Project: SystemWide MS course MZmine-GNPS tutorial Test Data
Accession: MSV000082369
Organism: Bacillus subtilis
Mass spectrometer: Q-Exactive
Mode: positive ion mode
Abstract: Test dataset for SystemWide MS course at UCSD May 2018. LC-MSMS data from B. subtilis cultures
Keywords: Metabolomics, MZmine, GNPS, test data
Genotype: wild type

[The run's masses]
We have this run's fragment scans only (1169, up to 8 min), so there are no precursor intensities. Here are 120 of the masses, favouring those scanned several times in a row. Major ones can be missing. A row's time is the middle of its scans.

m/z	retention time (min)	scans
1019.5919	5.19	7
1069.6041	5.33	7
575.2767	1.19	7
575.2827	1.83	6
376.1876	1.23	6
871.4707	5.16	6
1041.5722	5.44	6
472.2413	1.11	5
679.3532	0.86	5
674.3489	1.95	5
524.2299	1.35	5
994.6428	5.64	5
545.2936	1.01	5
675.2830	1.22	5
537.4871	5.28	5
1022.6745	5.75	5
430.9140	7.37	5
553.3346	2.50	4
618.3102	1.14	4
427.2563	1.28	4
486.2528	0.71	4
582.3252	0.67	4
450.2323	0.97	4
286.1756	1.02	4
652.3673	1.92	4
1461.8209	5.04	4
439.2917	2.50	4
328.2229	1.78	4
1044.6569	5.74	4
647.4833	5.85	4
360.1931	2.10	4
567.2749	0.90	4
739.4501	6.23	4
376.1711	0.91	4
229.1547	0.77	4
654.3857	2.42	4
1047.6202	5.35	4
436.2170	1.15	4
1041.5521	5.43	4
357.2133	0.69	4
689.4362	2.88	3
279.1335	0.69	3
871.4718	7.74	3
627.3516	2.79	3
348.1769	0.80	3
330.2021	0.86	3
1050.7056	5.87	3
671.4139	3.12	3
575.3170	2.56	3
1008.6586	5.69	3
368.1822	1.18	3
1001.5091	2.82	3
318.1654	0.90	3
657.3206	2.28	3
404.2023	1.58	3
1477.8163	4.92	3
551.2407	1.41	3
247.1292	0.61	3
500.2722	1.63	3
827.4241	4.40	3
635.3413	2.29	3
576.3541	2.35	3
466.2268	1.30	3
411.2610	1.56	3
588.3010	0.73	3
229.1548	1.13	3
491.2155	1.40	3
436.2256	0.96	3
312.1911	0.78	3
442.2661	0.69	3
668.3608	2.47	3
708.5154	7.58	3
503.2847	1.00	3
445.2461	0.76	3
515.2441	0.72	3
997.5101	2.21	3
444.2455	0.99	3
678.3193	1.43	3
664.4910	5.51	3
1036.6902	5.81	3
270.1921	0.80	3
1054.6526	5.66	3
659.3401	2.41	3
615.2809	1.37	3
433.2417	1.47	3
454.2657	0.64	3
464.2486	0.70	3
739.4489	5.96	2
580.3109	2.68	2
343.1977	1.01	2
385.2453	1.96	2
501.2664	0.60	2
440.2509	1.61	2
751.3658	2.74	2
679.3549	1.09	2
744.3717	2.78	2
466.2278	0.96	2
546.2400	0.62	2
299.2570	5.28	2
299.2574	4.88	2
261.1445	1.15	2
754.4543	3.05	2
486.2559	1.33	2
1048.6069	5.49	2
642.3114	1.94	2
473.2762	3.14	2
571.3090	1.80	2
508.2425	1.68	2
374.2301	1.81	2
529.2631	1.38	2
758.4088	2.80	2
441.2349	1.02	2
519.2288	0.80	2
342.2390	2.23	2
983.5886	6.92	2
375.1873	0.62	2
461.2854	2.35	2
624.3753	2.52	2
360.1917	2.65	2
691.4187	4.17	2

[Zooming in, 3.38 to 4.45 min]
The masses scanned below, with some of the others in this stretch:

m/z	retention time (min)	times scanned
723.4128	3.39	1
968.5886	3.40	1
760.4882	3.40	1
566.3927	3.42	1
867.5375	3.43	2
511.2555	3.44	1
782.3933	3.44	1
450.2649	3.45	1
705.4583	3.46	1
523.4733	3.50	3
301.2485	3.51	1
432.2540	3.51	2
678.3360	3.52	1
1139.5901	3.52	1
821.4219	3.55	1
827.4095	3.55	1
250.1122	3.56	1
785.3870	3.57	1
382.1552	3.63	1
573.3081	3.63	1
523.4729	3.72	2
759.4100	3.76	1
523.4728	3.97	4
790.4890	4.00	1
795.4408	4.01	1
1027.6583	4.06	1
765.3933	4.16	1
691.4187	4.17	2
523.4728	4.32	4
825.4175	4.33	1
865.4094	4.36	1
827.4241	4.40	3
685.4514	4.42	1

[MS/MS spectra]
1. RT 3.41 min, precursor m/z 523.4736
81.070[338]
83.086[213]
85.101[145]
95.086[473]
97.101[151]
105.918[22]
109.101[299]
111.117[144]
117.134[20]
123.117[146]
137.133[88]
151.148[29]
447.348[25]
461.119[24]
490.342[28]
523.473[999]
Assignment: Best ion formula, uncertain: C33H63O4+. (p = 0.66).
Fragment ions:
- m/z 523.473 precursor
- m/z 151.148 C11H19+
- m/z 137.133 C10H17+
- m/z 123.117 C9H15+
- m/z 111.117 C8H15+
- m/z 109.101 C8H13+
- m/z 97.101 C7H13+
- m/z 95.086 C7H11+
- m/z 85.101 C6H13+
- m/z 83.086 C6H11+
- m/z 81.070 C6H9+

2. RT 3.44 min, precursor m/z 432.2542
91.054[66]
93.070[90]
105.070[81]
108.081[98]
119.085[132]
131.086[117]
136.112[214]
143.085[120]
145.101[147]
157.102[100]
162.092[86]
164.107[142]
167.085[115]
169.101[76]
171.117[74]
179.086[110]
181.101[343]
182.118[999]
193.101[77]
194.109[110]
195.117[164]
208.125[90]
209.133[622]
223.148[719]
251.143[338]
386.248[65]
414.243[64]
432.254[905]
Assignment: Tentative formulas, best first: C28H34NO3+, score 0.79. Top candidate: [M+H]+ of C28H33NO3. If C28H34NO3+: peaks explained: 414.243 C28H32NO2+, 386.248 C27H32NO+, 251.143 C18H19O+, 223.148 C17H19+, 209.133 C16H17+, 195.117 C15H15+, 193.101 C15H13+, 182.118 C10H16NO2+, 181.101 C14H13+, 179.086 C14H11+, 171.117 C13H15+, 169.101 C13H13+, 167.085 C13H11+, 164.107 C10H14NO+, 162.092 C10H12NO+, 157.102 C12H13+, 145.101 C11H13+, 143.085 C11H11+, 136.112 C9H14N+, 131.086 C10H11+, 119.085 C9H11+, 108.081 C7H10N+, 105.070 C8H9+, 93.070 C7H9+, 91.054 C7H7+. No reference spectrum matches.

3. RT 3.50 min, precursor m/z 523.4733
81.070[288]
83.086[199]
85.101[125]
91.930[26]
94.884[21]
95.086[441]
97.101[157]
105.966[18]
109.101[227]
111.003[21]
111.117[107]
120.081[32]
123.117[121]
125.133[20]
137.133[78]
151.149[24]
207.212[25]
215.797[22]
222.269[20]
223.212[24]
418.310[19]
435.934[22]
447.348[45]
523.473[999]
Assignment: Best ion formula, uncertain: C33H63O4+. (p = 0.66).
Fragment ions:
- m/z 523.473 precursor
- m/z 207.212 C15H27+
- m/z 151.149 C11H19+
- m/z 137.133 C10H17+
- m/z 125.133 C9H17+
- m/z 123.117 C9H15+
- m/z 111.117 C8H15+
- m/z 109.101 C8H13+
- m/z 97.101 C7H13+
- m/z 95.086 C7H11+
- m/z 85.101 C6H13+
- m/z 83.086 C6H11+
- m/z 81.070 C6H9+

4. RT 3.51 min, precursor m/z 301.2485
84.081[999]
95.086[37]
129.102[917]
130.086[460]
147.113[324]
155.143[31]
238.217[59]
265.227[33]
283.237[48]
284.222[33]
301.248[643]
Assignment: [M+H]+ of C16H32N2O3; best candidate, uncertain: Lys-C10:0, CCCCCCCCCC(=O)NC(CCCCN)C(=O)O. (p = 0.66). Likely class: Carboxylic acids and derivatives.
Fragment ions:
- m/z 301.248 precursor
- m/z 283.237 C16H31N2O2+ (H2O lost)
- m/z 238.217 C15H28NO+ (CH5NO2 lost)
- m/z 147.113 C6H15N2O2+
- m/z 130.086 C6H12NO2+
- m/z 129.102 C6H13N2O+
- m/z 84.081 C5H10N+
Ranked candidates for C16H32N2O3 [M+H]+:
- Lys-C10:0, CCCCCCCCCC(=O)NC(CCCCN)C(=O)O (66%)
- other (34%)

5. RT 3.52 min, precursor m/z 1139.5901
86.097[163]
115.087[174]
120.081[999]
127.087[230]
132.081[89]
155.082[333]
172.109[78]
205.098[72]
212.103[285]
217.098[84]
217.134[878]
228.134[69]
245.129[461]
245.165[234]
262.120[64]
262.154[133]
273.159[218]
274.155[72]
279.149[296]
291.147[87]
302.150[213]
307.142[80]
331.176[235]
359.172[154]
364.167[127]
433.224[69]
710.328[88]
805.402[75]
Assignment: By mass alone: 172.109 C7H14N3O2+, 155.082 C7H11N2O2+, 132.081 C9H10N+, 127.087 C6H11N2O+, 120.081 C8H10N+, 115.087 C5H11N2O+, 86.097 C5H12N+. Commonly read as 120.081 (phenylalanine immonium), 86.097 (leucine or isoleucine immonium), though other structures fit. No formula scored well. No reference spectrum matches.

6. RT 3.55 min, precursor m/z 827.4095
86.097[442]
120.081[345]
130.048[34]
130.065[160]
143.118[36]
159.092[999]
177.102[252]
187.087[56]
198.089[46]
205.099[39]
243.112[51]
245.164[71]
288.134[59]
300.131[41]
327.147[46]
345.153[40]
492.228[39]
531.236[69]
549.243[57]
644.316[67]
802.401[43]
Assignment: By mass alone: 159.092 C10H11N2+, 130.065 C9H8N+, 120.081 C8H10N+, 86.097 C5H12N+. Commonly read as 159.092 (tryptophan immonium), 130.065 (indole methylene), 120.081 (phenylalanine immonium), though other structures fit. No formula scored well. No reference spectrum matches.

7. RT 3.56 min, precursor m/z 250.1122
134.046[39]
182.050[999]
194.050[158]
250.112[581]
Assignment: [M+H]+ of C11H15N5S; best candidate, uncertain: N-(3-methylbut-2-enyl)-2-methylsulfanyl-7H-purin-6-amine, CSc1nc(NCC=C(C)C)c2[nH]cnc2n1. (p = 0.61).
Fragment ions:
- m/z 250.112 precursor
- m/z 194.050 C7H8N5S+ (C4H8 lost)
- m/z 182.050 C6H8N5S+ (C5H8 lost)
Ranked candidates for C11H15N5S [M+H]+:
- N-(3-methylbut-2-enyl)-2-methylsulfanyl-7H-purin-6-amine, CSc1nc(NCC=C(C)C)c2[nH]cnc2n1 (61%)
- other (39%)

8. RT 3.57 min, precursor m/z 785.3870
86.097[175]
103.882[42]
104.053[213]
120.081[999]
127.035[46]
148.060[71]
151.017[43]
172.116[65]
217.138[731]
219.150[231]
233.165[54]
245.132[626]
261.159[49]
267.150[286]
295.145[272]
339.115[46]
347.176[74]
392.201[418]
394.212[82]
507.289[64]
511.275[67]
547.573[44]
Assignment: By mass alone: 120.081 C8H10N+, 86.097 C5H12N+. Commonly read as 120.081 (phenylalanine immonium), 86.097 (leucine or isoleucine immonium), though other structures fit. No formula scored well. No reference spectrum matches.

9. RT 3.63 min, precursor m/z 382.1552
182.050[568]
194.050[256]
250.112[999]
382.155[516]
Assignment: [M+H]+ of C16H23N5O4S, probably CSc1nc(NCC=C(C)C)c2ncn(C3OC(CO)C(O)C3O)c2n1. (p = 0.77). Likely class: Purine nucleosides.
Fragment ions:
- m/z 382.155 precursor
- m/z 250.112 C11H16N5S+
- m/z 194.050 C7H8N5S+
- m/z 182.050 C6H8N5S+
Ranked candidates for C16H23N5O4S [M+H]+:
- CSc1nc(NCC=C(C)C)c2ncn(C3OC(CO)C(O)C3O)c2n1 (77%)
- other (23%)

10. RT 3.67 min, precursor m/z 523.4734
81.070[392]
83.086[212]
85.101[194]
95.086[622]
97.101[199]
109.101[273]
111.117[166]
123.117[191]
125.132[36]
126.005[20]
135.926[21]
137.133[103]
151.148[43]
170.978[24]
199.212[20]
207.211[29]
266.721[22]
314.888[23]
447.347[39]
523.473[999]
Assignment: Best ion formula, uncertain: C33H63O4+. (p = 0.66).
Fragment ions:
- m/z 523.473 precursor
- m/z 207.211 C15H27+
- m/z 151.148 C11H19+
- m/z 137.133 C10H17+
- m/z 125.132 C9H17+
- m/z 123.117 C9H15+
- m/z 111.117 C8H15+
- m/z 109.101 C8H13+
- m/z 97.101 C7H13+
- m/z 95.086 C7H11+
- m/z 85.101 C6H13+
- m/z 83.086 C6H11+
- m/z 81.070 C6H9+

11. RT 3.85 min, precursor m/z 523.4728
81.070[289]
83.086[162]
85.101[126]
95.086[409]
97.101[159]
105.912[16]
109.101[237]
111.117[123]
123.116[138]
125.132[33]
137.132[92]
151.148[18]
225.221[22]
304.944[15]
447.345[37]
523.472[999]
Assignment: Best ion formula, uncertain: C33H63O4+. (p = 0.66).
Fragment ions:
- m/z 523.472 precursor
- m/z 225.221 C15H29O+
- m/z 151.148 C11H19+
- m/z 137.132 C10H17+
- m/z 125.132 C9H17+
- m/z 123.116 C9H15+
- m/z 111.117 C8H15+
- m/z 109.101 C8H13+
- m/z 97.101 C7H13+
- m/z 95.086 C7H11+
- m/z 85.101 C6H13+
- m/z 83.086 C6H11+
- m/z 81.070 C6H9+

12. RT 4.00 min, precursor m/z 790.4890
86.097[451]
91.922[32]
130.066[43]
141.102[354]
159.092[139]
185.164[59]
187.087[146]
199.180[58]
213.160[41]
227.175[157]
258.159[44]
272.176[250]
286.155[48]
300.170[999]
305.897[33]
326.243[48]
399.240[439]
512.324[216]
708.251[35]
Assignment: By mass alone: 159.092 C10H11N2+, 141.102 C7H13N2O+, 86.097 C5H12N+. Commonly read as 86.097 (leucine or isoleucine immonium), though other structures fit. No formula scored well. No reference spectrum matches.

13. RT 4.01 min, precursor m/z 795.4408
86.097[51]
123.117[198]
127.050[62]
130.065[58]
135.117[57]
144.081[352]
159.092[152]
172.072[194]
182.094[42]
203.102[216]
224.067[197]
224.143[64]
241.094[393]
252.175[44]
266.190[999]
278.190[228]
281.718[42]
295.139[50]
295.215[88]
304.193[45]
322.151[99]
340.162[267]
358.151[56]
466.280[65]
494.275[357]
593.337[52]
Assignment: By mass alone: 172.072 C6H10N3O3+, 159.092 C10H11N2+, 144.081 C10H10N+, 135.117 C10H15+, 130.065 C9H8N+, 127.050 C5H7N2O2+, 123.117 C9H15+, 86.097 C5H12N+. Commonly read as 159.092 (tryptophan immonium), though other structures fit. No formula scored well. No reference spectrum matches.

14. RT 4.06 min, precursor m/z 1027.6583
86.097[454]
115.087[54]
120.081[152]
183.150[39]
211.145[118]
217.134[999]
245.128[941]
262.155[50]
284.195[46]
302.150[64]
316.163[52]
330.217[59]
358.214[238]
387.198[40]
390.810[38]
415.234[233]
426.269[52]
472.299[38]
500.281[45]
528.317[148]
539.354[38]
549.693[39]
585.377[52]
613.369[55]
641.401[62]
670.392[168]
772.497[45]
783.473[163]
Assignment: By mass alone: 120.081 C8H10N+, 115.087 C5H11N2O+, 86.097 C5H12N+. Commonly read as 120.081 (phenylalanine immonium), 86.097 (leucine or isoleucine immonium), though other structures fit. No formula scored well. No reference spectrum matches.

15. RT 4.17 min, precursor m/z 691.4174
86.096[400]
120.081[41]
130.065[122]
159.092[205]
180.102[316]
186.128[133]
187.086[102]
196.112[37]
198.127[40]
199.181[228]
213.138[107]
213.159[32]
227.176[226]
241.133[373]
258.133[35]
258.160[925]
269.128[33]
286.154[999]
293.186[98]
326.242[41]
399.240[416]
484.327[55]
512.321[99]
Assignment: By mass alone: 159.092 C10H11N2+, 130.065 C9H8N+, 86.096 C5H12N+. Commonly read as 159.092 (tryptophan immonium), 86.096 (leucine or isoleucine immonium), though other structures fit. No formula scored well. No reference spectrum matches.

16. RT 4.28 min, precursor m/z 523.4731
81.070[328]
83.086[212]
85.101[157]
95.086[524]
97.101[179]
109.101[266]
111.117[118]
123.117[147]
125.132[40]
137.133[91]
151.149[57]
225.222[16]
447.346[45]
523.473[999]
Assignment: Best ion formula, uncertain: C33H63O4+. (p = 0.66).
Fragment ions:
- m/z 523.473 precursor
- m/z 151.149 C11H19+
- m/z 137.133 C10H17+
- m/z 125.132 C9H17+
- m/z 123.117 C9H15+
- m/z 111.117 C8H15+
- m/z 109.101 C8H13+
- m/z 97.101 C7H13+
- m/z 95.086 C7H11+
- m/z 85.101 C6H13+
- m/z 83.086 C6H11+
- m/z 81.070 C6H9+

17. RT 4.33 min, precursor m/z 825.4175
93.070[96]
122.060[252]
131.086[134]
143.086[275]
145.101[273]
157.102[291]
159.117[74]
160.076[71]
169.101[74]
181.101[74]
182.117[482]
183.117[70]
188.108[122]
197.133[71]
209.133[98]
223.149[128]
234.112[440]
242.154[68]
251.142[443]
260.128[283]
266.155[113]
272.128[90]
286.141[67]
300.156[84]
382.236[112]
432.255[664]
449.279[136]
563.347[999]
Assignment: By mass alone: 169.101 C13H13+, 159.117 C12H15+, 157.102 C12H13+, 145.101 C11H13+, 143.086 C11H11+, 131.086 C10H11+, 122.060 C7H8NO+, 93.070 C7H9+. No formula scored well. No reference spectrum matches.

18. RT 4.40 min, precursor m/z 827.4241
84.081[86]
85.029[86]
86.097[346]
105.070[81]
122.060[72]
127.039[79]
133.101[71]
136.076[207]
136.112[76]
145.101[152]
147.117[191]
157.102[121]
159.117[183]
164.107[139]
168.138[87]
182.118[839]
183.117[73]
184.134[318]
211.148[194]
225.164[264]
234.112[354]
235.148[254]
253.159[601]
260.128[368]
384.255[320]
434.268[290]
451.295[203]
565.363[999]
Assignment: By mass alone: 168.138 C10H18NO+, 164.107 C10H14NO+, 159.117 C12H15+, 147.117 C11H15+, 145.101 C11H13+, 136.112 C9H14N+, 136.076 C8H10NO+, 133.101 C10H13+, 127.039 C6H7O3+, 122.060 C7H8NO+, 105.070 C8H9+, 86.097 C5H12N+, 85.029 C4H5O2+, 84.081 C5H10N+. Commonly read as 136.076 (tyrosine immonium), 86.097 (leucine or isoleucine immonium), though other structures fit. No formula scored well. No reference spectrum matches.

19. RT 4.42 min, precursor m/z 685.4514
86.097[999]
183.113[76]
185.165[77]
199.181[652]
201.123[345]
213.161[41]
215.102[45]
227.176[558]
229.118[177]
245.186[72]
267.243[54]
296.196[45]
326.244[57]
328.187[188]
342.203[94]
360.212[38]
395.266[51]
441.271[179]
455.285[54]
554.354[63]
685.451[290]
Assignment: C33H61N6O9+; most likely C33H60N6O9 as [M+H]+. No structure assigned. (p = 1.00). Likely class: Carboxylic acids and derivatives.
Fragment ions:
- m/z 685.451 precursor
- m/z 554.354 C27H48N5O7+
- m/z 455.285 C22H39N4O6+
- m/z 441.271 C21H37N4O6+
- m/z 395.266 C20H35N4O4+
- m/z 342.203 C16H28N3O5+
- m/z 328.187 C15H26N3O5+
- m/z 326.244 C17H32N3O3+
- m/z 267.243 C16H31N2O+
- m/z 245.186 C12H25N2O3+
- m/z 229.118 C10H17N2O4+
- m/z 227.176 C12H23N2O2+
- m/z 215.102 C9H15N2O4+
- m/z 213.161 C11H21N2O2+
- m/z 201.123 C9H17N2O3+
- m/z 199.181 C11H23N2O+
- m/z 185.165 C10H21N2O+
- m/z 183.113 C9H15N2O2+
- m/z 86.097 C5H12N+

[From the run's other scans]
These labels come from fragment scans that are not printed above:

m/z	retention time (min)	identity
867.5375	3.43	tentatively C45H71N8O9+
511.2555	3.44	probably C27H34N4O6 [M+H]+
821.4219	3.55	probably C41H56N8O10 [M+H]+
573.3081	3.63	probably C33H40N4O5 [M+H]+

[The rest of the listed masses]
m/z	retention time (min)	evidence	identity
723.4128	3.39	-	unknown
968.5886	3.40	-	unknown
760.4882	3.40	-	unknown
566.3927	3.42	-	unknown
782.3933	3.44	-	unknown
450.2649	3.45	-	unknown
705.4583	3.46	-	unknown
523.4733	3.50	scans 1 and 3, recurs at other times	tentatively C33H63O4+ (perhaps background, or a peak's tail)
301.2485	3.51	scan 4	tentatively Lys-C10:0, C16H32N2O3 [M+H]+
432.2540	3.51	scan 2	unknown
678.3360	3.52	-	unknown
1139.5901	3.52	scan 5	unknown
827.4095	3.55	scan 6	unknown
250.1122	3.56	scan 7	tentatively N-(3-methylbut-2-enyl)-2-methylsulfanyl-7H-purin-6-amine, C11H15N5S [M+H]+
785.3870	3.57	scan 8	unknown
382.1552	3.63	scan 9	likely CSc1nc(NCC=C(C)C)c2ncn(C3OC(CO)C(O)C3O)c2n1, C16H23N5O4S [M+H]+
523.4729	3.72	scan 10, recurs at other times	tentatively C33H63O4+ (perhaps background, or a peak's tail)
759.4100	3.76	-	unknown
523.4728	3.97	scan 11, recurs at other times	tentatively C33H63O4+ (perhaps background, or a peak's tail)
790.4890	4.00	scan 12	unknown
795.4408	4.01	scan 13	unknown
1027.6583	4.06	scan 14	unknown
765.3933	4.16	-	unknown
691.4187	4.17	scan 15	unknown
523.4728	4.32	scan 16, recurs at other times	tentatively C33H63O4+ (perhaps background, or a peak's tail)
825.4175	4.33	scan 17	unknown
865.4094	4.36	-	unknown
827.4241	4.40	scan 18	unknown
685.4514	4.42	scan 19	probably C33H60N6O9 [M+H]+